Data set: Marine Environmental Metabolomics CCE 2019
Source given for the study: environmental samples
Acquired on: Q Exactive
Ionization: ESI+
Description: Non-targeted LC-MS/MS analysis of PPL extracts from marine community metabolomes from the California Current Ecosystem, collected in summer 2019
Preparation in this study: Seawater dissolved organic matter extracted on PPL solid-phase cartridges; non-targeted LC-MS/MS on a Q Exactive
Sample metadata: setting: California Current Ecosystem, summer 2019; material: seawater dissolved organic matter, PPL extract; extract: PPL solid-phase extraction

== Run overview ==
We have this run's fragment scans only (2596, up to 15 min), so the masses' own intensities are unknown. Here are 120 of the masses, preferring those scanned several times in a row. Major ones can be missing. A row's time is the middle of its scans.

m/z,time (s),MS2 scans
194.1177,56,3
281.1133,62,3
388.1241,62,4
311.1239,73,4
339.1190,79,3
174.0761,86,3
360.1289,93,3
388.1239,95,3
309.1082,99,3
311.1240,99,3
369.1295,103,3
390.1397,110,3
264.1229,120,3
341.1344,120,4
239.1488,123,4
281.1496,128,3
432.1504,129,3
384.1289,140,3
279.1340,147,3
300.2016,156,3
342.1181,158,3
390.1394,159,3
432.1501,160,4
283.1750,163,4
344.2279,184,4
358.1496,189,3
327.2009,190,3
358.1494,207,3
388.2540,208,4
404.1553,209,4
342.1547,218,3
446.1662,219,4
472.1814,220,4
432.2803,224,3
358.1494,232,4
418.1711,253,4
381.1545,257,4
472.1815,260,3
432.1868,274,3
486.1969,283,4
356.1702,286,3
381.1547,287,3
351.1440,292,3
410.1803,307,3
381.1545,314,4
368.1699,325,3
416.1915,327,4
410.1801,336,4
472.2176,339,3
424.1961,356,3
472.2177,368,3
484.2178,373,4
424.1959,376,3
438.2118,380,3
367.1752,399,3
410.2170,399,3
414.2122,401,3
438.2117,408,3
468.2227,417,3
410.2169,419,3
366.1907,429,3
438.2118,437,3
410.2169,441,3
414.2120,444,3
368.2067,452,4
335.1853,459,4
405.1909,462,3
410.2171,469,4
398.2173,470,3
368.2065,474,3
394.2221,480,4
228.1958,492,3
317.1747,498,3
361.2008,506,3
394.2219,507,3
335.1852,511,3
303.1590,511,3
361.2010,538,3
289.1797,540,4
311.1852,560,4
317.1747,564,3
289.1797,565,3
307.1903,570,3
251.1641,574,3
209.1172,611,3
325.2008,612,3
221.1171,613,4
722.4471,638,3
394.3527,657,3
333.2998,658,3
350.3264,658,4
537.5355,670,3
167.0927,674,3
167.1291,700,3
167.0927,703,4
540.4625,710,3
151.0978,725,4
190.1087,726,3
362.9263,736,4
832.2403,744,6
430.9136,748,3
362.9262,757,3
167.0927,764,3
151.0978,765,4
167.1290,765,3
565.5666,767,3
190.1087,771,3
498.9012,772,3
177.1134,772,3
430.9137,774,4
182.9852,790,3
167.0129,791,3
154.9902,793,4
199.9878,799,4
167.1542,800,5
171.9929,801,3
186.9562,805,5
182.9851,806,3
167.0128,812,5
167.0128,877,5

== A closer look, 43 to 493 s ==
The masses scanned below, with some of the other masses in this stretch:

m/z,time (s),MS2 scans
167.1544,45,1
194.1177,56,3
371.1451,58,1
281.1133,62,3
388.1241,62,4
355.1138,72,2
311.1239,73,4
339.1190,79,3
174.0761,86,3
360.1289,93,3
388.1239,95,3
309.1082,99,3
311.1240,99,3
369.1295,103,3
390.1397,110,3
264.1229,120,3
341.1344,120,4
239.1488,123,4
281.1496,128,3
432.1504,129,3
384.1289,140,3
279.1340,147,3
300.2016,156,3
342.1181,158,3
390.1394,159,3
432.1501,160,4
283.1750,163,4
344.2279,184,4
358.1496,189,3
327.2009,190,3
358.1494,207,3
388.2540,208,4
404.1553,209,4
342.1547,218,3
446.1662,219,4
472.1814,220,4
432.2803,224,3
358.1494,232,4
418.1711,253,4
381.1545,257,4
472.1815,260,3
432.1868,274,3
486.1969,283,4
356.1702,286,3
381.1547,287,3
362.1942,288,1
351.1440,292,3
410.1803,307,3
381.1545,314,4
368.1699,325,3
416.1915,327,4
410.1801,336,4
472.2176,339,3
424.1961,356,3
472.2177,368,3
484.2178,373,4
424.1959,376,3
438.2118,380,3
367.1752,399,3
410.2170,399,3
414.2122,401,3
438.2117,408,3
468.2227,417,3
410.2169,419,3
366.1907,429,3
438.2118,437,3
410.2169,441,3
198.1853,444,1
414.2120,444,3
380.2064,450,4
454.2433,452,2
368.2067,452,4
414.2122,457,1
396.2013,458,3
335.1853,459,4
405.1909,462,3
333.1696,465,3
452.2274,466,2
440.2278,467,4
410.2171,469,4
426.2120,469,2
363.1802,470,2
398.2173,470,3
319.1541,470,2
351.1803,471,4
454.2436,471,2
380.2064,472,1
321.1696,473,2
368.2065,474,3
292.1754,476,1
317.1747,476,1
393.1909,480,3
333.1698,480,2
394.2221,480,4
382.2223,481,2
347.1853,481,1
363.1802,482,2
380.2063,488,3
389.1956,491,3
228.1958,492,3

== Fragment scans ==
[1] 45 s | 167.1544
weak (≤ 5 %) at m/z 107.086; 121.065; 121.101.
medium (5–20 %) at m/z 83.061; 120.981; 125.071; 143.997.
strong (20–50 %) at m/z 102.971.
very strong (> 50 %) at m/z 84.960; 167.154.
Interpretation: Ion formula probably C10H19N2+. This spectrum alone may not be enough to confirm it. Much of the strong signal is not assigned to this ion.

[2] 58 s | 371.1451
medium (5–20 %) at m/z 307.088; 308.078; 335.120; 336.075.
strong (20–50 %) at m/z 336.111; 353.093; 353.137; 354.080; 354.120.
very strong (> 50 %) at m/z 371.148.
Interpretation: Ion formula probably C16H23N2O8+. This ion alone may not settle the call. (p = 0.80).
Peak assignments:
- 371.148 precursor
- 354.120 C16H20NO8+ loss of NH3
- 308.078 C14H14NO7+

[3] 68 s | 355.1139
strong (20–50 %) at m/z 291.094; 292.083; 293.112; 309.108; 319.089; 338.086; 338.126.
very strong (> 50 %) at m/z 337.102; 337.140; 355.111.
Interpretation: Ion formula probably C15H19N2O8+. This scan alone may not settle the call.

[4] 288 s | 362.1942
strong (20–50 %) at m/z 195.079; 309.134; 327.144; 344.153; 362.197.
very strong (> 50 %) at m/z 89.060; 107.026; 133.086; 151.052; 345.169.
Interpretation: Composition C14H33ClNO7+; not identified further. (p = 0.91).
Peak assignments:
- 362.197 precursor
- 345.169 C14H30ClO7+ loss of NH3
- 195.079 C8H16ClO3+
- 151.052 C6H12ClO2+
- 133.086 C6H13O3+
- 107.026 C4H8ClO+
- 89.060 C4H9O2+

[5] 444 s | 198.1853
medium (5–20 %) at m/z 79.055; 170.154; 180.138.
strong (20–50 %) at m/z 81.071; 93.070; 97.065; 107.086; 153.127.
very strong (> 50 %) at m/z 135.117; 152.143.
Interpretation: C12H24NO+; most likely C12H23NO as [M+H]+. No structure assigned. (p = 0.93).
Peak assignments:
- 170.154 C10H20NO+ loss of C2H4
- 153.127 C10H17O+ loss of C2H7N
- 152.143 C10H18N+ loss of C2H6O
- 135.117 C10H15+
- 107.086 C8H11+
- 97.065 C6H9O+ loss of C6H15N
- 93.070 C7H9+
- 81.071 C6H9+ loss of C6H15NO
- 79.055 C6H7+

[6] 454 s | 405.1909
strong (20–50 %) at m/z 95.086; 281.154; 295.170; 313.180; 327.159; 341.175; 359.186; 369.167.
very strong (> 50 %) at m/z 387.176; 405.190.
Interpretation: C22H29O7+; most likely C22H28O7 as [M+H]+. No structure assigned. (p = 0.87).
Peak assignments:
- 405.190 precursor
- 359.186 C21H27O5+ loss of CH2O2
- 341.175 C21H25O4+ loss of CH2O2 + H2O
- 327.159 C20H23O4+ loss of C2H6O3
- 313.180 C20H25O3+ loss of C2H4O4
- 295.170 C20H23O2+ loss of C2H6O5
- 281.154 C19H21O2+ loss of C3H8O5
- 95.086 C7H11+

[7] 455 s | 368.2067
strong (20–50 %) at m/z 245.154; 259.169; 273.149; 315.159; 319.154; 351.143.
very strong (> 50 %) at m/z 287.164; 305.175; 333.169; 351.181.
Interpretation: C19H30NO6+; most likely C19H26O6 as [M+NH4]+. No structure assigned. (p = 0.96).
Peak assignments:
- 351.181 C19H27O6+ loss of NH3
- 319.154 C18H23O5+
- 315.159 C19H23O4+ loss of 2 H2O + NH3
- 305.175 C18H25O4+ loss of CH5NO2
- 287.164 C18H23O3+
- 273.149 C17H21O3+
- 245.154 C16H21O2+ loss of C3H9NO4

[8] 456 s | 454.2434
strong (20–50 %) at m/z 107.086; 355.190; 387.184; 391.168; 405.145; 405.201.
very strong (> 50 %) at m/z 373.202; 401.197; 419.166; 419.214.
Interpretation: Composition C23H36NO8+; not identified further. (p = 1.00).
Peak assignments:
- 401.197 C23H29O6+ loss of 2 H2O + NH3
- 373.202 C22H29O5+
- 107.086 C8H11+

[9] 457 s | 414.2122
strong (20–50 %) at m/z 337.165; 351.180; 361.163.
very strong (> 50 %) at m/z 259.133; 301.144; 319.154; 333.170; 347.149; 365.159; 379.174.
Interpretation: C20H32NO8+; most likely C20H28O8 as [M+NH4]+. No structure assigned.

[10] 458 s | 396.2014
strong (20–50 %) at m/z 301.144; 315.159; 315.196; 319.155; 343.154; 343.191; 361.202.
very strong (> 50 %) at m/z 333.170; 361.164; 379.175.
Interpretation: C20H30NO7+; most likely C20H26O7 as [M+NH4]+. No structure assigned. (p = 0.99).
Peak assignments:
- 333.170 C19H25O5+ loss of CH5NO2
- 319.155 C18H23O5+ loss of C2H7NO2
- 315.159 C19H23O4+
- 301.144 C18H21O4+

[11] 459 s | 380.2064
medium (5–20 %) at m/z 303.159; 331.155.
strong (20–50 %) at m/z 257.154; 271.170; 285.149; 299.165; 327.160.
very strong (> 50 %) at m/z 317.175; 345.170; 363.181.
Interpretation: C20H30NO6+; most likely C20H26O6 as [M+NH4]+. No structure assigned. (p = 0.99).
Peak assignments:
- 363.181 C20H27O6+ loss of NH3
- 331.155 C19H23O5+
- 327.160 C20H23O4+ loss of 2 H2O + NH3
- 317.175 C19H25O4+ loss of CH5NO2
- 303.159 C18H23O4+ loss of C2H7NO2
- 299.165 C19H23O3+
- 285.149 C18H21O3+
- 271.170 C18H23O2+ loss of C2H7NO4
- 257.154 C17H21O2+ loss of C3H9NO4

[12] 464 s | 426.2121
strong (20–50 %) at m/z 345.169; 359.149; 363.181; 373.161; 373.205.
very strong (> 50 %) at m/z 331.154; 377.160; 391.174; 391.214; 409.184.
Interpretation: C21H32NO8+; most likely C21H28O8 as [M+NH4]+. No structure assigned.

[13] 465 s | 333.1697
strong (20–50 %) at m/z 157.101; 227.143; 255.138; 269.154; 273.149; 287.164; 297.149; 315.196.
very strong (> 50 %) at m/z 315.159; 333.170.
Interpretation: Composition C19H25O5+; not identified further. (p = 1.00).
Peak assignments:
- 333.170 precursor
- 273.149 C17H21O3+ loss of C2H4O2
- 269.154 C18H21O2+ loss of CH2O2 + H2O
- 255.138 C17H19O2+ loss of C2H6O3
- 157.101 C12H13+ loss of C7H12O5

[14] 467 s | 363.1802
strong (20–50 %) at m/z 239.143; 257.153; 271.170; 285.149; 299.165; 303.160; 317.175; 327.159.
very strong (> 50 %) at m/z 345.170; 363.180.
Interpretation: C20H27O6+; most likely C20H26O6 as [M+H]+. No structure assigned. (p = 0.94).
Peak assignments:
- 363.180 precursor
- 327.159 C20H23O4+ loss of 2 H2O
- 317.175 C19H25O4+ loss of CH2O2
- 303.160 C18H23O4+ loss of C2H4O2
- 299.165 C19H23O3+ loss of CH2O2 + H2O
- 271.170 C18H23O2+ loss of C2H4O4
- 239.143 C17H19O+ loss of C3H8O5

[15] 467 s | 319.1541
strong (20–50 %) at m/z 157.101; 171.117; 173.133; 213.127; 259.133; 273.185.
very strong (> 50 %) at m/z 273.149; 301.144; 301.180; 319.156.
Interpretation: Composition C18H23O5+; not identified further. (p = 1.00).
Peak assignments:
- 319.156 precursor
- 301.144 C18H21O4+ loss of H2O
- 273.149 C17H21O3+ loss of CH2O2
- 213.127 C15H17O+ loss of C3H6O4
- 173.133 C13H17+ loss of C5H6O5
- 171.117 C13H15+ loss of C5H8O5
- 157.101 C12H13+ loss of C6H10O5

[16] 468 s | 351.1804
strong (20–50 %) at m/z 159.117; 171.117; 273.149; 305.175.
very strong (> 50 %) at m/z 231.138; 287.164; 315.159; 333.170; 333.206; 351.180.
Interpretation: C19H27O6+; most likely C19H26O6 as [M+H]+. No structure assigned. (p = 0.88).
Peak assignments:
- 351.180 precursor
- 305.175 C18H25O4+ loss of CH2O2
- 287.164 C18H23O3+ loss of CH2O2 + H2O
- 273.149 C17H21O3+ loss of C2H6O3
- 231.138 C15H19O2+ loss of C4H8O4
- 171.117 C13H15+ loss of C6H12O6
- 159.117 C12H15+ loss of C7H12O6

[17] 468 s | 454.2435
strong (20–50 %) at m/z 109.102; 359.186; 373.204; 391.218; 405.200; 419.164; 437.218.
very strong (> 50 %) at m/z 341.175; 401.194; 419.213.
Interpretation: C23H36NO8+; most likely C23H32O8 as [M+NH4]+. No structure assigned. (p = 0.90).
Peak assignments:
- 437.218 C23H33O8+ loss of NH3
- 373.204 C22H29O5+
- 359.186 C21H27O5+
- 341.175 C21H25O4+
- 109.102 C8H13+

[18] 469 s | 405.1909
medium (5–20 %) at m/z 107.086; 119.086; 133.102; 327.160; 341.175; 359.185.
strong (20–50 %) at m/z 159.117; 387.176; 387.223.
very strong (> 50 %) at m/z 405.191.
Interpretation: C22H29O7+; most likely C22H28O7 as [M+H]+. No structure assigned. (p = 0.79).
Peak assignments:
- 405.191 precursor
- 341.175 C21H25O4+ loss of CH2O2 + H2O
- 327.160 C20H23O4+ loss of C2H6O3
- 159.117 C12H15+
- 133.102 C10H13+
- 119.086 C9H11+
- 107.086 C8H11+

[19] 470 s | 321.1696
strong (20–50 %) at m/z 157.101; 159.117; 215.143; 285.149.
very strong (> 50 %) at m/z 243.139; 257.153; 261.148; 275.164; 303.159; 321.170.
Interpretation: C18H25O5+; most likely C18H24O5 as [M+H]+. No structure assigned. (p = 0.88).
Peak assignments:
- 321.170 precursor
- 303.159 C18H23O4+ loss of H2O
- 285.149 C18H21O3+ loss of 2 H2O
- 275.164 C17H23O3+ loss of CH2O2
- 243.139 C16H19O2+ loss of C2H6O3
- 159.117 C12H15+ loss of C6H10O5
- 157.101 C12H13+ loss of C6H12O5

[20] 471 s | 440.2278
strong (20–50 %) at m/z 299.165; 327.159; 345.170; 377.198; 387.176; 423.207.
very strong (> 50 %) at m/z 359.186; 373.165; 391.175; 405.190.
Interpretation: C22H34NO8+; most likely C22H30O8 as [M+NH4]+. No structure assigned. (p = 0.95).
Peak assignments:
- 391.175 C21H27O7+
- 377.198 C21H29O6+ loss of CH5NO2
- 373.165 C21H25O6+
- 359.186 C21H27O5+
- 345.170 C20H25O5+
- 327.159 C20H23O4+
- 299.165 C19H23O3+

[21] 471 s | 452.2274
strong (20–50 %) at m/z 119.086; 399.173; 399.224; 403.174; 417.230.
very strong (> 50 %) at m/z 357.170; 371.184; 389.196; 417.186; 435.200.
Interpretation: C23H34NO8+; most likely C23H30O8 as [M+NH4]+. No structure assigned. (p = 0.93). Likely class: Prenol lipids. This scan alone may not settle the call.
Peak assignments:
- 389.196 C22H29O6+ loss of CH5NO2
- 357.170 C21H25O5+
- 119.086 C9H11+

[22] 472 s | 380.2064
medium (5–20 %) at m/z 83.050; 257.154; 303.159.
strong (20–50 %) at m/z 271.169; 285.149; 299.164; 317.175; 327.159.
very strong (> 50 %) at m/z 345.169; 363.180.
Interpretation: C20H30NO6+; most likely C20H26O6 as [M+NH4]+. No structure assigned.

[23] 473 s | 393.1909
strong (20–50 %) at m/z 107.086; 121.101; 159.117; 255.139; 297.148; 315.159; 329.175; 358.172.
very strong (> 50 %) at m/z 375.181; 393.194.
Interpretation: C21H29O7+; most likely C21H28O7 as [M+H]+. No structure assigned. (p = 0.83).
Peak assignments:
- 393.194 precursor
- 375.181 C21H27O6+ loss of H2O
- 315.159 C19H23O4+ loss of C2H6O3
- 255.139 C17H19O2+ loss of C4H10O5
- 159.117 C12H15+
- 121.101 C9H13+
- 107.086 C8H11+

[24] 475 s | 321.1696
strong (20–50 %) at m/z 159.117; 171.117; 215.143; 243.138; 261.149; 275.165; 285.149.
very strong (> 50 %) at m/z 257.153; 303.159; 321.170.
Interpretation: C18H25O5+; most likely C18H24O5 as [M+H]+. No structure assigned. (p = 0.87).
Peak assignments:
- 321.170 precursor
- 285.149 C18H21O3+ loss of 2 H2O
- 275.165 C17H23O3+ loss of CH2O2
- 261.149 C16H21O3+ loss of C2H4O2
- 171.117 C13H15+ loss of C5H10O5
- 159.117 C12H15+ loss of C6H10O5

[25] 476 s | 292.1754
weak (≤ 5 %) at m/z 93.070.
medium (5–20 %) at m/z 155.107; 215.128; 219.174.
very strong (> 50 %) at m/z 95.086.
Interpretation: C13H26NO6+; most likely C13H22O6 as [M+NH4]+. No structure assigned. (p = 0.99). Likely class: Carboxylic acids and derivatives.
Peak assignments:
- 215.128 C11H19O4+ loss of C2H7NO2
- 155.107 C9H15O2+ loss of C4H11NO4
- 95.086 C7H11+ loss of C6H15NO6

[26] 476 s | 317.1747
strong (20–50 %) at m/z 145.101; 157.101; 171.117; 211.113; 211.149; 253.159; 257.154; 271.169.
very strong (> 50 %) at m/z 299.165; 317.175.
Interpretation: C19H25O4+; most likely C19H24O4 as [M+H]+. No structure assigned. (p = 0.74).
Peak assignments:
- 317.175 precursor
- 299.165 C19H23O3+ loss of H2O
- 271.169 C18H23O2+ loss of CH2O2
- 257.154 C17H21O2+ loss of C2H4O2
- 253.159 C18H21O+ loss of CH2O2 + H2O
- 211.149 C16H19+ loss of C3H6O4
- 211.113 C15H15O+ loss of C4H10O3
- 171.117 C13H15+ loss of C6H10O4
- 157.101 C12H13+ loss of C7H12O4

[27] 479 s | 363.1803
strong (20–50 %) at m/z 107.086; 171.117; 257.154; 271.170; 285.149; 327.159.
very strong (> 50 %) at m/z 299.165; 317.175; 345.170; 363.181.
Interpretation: C20H27O6+; most likely C20H26O6 as [M+H]+. No structure assigned. (p = 0.93).
Peak assignments:
- 363.181 precursor
- 327.159 C20H23O4+ loss of 2 H2O
- 317.175 C19H25O4+ loss of CH2O2
- 299.165 C19H23O3+ loss of CH2O2 + H2O
- 285.149 C18H21O3+ loss of C2H6O3
- 271.170 C18H23O2+ loss of C2H4O4
- 257.154 C17H21O2+ loss of C3H6O4
- 171.117 C13H15+ loss of C7H12O6
- 107.086 C8H11+

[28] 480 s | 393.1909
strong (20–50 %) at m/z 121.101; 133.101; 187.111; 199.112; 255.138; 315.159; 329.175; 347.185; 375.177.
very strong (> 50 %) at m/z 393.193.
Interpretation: C21H29O7+; most likely C21H28O7 as [M+H]+. No structure assigned. (p = 0.74).
Peak assignments:
- 393.193 precursor
- 329.175 C20H25O4+ loss of CH2O2 + H2O
- 315.159 C19H23O4+ loss of C2H6O3
- 255.138 C17H19O2+ loss of C4H10O5
- 199.112 C14H15O+ loss of C7H14O6
- 133.101 C10H13+
- 121.101 C9H13+

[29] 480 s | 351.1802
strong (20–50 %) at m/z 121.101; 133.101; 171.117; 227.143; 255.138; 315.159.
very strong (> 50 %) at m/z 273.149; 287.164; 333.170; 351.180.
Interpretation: C19H27O6+; most likely C19H26O6 as [M+H]+. No structure assigned. (p = 0.87).
Peak assignments:
- 351.180 precursor
- 315.159 C19H23O4+ loss of 2 H2O
- 287.164 C18H23O3+ loss of CH2O2 + H2O
- 273.149 C17H21O3+ loss of C2H6O3
- 255.138 C17H19O2+
- 227.143 C16H19O+ loss of C3H8O5
- 171.117 C13H15+ loss of C6H12O6
- 133.101 C10H13+
- 121.101 C9H13+

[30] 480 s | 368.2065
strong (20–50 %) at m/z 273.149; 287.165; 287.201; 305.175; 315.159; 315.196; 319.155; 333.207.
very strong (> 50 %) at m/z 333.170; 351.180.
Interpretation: C19H30NO6+; most likely C19H26O6 as [M+NH4]+. No structure assigned. (p = 0.97).
Peak assignments:
- 319.155 C18H23O5+
- 315.159 C19H23O4+ loss of 2 H2O + NH3
- 305.175 C18H25O4+ loss of CH5NO2
- 287.165 C18H23O3+
- 273.149 C17H21O3+

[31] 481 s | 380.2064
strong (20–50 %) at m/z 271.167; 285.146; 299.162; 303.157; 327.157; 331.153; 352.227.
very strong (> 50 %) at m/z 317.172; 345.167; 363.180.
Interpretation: Ion formula probably C20H30NO6+. This ion alone may not settle the call.

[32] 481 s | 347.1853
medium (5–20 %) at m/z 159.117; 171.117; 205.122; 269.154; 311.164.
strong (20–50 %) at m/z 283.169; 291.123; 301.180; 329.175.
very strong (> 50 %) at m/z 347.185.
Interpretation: Composition C20H27O5+; not identified further. (p = 1.00).
Peak assignments:
- 347.185 precursor
- 301.180 C19H25O3+ loss of CH2O2
- 269.154 C18H21O2+ loss of C2H6O3
- 205.122 C13H17O2+ loss of C7H10O3
- 171.117 C13H15+ loss of C7H12O5
- 159.117 C12H15+ loss of C8H12O5

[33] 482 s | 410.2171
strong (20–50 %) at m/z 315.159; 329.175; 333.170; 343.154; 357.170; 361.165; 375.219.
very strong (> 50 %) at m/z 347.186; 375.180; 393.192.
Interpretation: C21H32NO7+; most likely C21H28O7 as [M+NH4]+. No structure assigned. (p = 0.93).
Peak assignments:
- 393.192 C21H29O7+ loss of NH3
- 347.186 C20H27O5+ loss of CH5NO2
- 343.154 C20H23O5+
- 333.170 C19H25O5+ loss of C2H7NO2
- 329.175 C20H25O4+
- 315.159 C19H23O4+

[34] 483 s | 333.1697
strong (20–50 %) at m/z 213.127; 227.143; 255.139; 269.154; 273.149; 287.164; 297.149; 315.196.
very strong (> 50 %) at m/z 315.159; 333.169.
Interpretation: Composition C19H25O5+; not identified further. (p = 1.00).
Peak assignments:
- 333.169 precursor
- 297.149 C19H21O3+ loss of 2 H2O
- 287.164 C18H23O3+ loss of CH2O2
- 273.149 C17H21O3+ loss of C2H4O2
- 269.154 C18H21O2+ loss of CH2O2 + H2O
- 255.139 C17H19O2+ loss of C2H6O3
- 227.143 C16H19O+ loss of C3H6O4

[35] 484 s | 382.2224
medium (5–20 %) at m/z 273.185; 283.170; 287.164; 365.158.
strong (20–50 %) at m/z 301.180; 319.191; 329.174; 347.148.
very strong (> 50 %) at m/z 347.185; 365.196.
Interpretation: C20H32NO6+; most likely C20H28O6 as [M+NH4]+. No structure assigned.

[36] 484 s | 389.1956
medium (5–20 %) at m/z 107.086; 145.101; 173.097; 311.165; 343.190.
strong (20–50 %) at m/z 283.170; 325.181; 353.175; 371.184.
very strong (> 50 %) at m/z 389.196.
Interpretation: C22H29O6+; most likely C22H28O6 as [M+H]+. No structure assigned. (p = 0.83).
Peak assignments:
- 389.196 precursor
- 325.181 C21H25O3+ loss of CH2O2 + H2O
- 311.165 C20H23O3+ loss of C2H6O3
- 283.170 C19H23O2+ loss of C3H6O4
- 107.086 C8H11+

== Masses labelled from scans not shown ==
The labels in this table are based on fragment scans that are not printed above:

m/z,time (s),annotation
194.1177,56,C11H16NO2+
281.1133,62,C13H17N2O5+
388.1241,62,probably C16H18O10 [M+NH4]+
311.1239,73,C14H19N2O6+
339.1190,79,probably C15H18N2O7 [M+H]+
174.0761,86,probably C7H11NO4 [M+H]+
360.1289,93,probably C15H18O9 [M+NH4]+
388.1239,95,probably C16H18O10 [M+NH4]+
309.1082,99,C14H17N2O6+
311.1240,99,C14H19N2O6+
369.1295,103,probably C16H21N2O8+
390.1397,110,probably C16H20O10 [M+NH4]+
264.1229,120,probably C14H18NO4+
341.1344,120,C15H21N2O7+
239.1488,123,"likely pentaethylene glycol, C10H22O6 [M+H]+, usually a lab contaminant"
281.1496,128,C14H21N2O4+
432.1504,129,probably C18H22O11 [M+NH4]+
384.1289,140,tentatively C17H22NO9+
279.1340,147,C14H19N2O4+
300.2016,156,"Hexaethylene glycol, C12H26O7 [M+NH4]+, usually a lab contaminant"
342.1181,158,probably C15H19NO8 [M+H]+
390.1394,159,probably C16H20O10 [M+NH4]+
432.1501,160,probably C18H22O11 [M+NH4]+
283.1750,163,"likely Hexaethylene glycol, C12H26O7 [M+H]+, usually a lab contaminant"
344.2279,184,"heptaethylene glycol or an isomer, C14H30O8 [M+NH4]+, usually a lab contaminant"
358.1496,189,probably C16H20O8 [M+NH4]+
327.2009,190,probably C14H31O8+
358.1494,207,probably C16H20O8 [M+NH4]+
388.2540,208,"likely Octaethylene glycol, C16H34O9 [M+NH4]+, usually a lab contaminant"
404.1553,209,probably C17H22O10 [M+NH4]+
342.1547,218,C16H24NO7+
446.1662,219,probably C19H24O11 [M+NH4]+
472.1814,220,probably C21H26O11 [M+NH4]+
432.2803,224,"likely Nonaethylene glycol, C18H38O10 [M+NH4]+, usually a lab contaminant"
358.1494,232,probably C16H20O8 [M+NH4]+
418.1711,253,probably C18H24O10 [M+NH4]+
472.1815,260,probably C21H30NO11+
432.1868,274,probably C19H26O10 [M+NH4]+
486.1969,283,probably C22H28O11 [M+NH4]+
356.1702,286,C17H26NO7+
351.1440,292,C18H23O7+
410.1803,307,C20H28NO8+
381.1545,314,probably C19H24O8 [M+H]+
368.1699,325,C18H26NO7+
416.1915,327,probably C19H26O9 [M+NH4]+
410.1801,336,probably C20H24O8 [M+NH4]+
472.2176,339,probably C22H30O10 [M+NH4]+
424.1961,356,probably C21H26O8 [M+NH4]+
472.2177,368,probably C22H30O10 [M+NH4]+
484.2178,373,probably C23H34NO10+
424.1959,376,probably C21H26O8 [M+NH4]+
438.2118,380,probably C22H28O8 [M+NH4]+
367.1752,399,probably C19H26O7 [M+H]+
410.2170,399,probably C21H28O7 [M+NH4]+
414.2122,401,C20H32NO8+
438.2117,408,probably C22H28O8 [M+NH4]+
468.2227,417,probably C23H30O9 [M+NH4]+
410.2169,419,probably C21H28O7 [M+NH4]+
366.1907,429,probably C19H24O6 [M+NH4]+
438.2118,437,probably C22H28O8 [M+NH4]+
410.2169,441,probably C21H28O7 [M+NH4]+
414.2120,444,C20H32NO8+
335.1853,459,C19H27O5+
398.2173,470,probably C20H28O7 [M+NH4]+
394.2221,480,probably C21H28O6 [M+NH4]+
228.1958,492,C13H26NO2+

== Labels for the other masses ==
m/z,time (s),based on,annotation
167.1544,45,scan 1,tentatively C10H19N2+ (the spectrum may be mixed)
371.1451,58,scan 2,tentatively C16H23N2O8+
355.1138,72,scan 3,tentatively C15H19N2O8+
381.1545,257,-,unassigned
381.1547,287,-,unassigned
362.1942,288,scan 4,C14H33ClNO7+
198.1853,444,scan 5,probably C12H23NO [M+H]+
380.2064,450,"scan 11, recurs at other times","probably C20H26O6 [M+NH4]+ (perhaps background, or a peak's tail)"
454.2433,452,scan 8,C23H36NO8+
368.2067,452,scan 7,probably C19H26O6 [M+NH4]+
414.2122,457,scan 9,probably C20H28O8 [M+NH4]+
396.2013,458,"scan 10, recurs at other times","probably C20H26O7 [M+NH4]+ (perhaps background, or a peak's tail)"
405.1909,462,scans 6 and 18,probably C22H28O7 [M+H]+
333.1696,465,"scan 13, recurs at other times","C19H25O5+ (perhaps background, or a peak's tail)"
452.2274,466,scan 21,probably C23H30O8 [M+NH4]+
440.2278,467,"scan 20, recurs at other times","probably C22H30O8 [M+NH4]+ (perhaps background, or a peak's tail)"
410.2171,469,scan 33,probably C21H28O7 [M+NH4]+
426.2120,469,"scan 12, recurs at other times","probably C21H28O8 [M+NH4]+ (perhaps background, or a peak's tail)"
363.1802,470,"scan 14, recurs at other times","probably C20H26O6 [M+H]+ (perhaps background, or a peak's tail)"
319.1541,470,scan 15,C18H23O5+
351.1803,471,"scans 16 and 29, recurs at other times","probably C19H26O6 [M+H]+ (perhaps background, or a peak's tail)"
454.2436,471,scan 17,probably C23H32O8 [M+NH4]+
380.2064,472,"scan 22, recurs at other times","probably C20H26O6 [M+NH4]+ (perhaps background, or a peak's tail)"
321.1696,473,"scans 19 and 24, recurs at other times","probably C18H24O5 [M+H]+ (perhaps background, or a peak's tail)"
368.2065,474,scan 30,probably C19H26O6 [M+NH4]+
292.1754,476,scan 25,probably C13H22O6 [M+NH4]+
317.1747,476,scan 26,probably C19H24O4 [M+H]+
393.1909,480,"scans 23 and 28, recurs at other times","probably C21H28O7 [M+H]+ (perhaps background, or a peak's tail)"
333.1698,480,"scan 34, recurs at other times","C19H25O5+ (perhaps background, or a peak's tail)"
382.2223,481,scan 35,probably C20H28O6 [M+NH4]+
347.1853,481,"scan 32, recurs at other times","C20H27O5+ (perhaps background, or a peak's tail)"
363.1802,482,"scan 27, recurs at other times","probably C20H26O6 [M+H]+ (perhaps background, or a peak's tail)"
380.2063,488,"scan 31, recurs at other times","tentatively C20H30NO6+ (perhaps background, or a peak's tail)"
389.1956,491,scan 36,probably C22H28O6 [M+H]+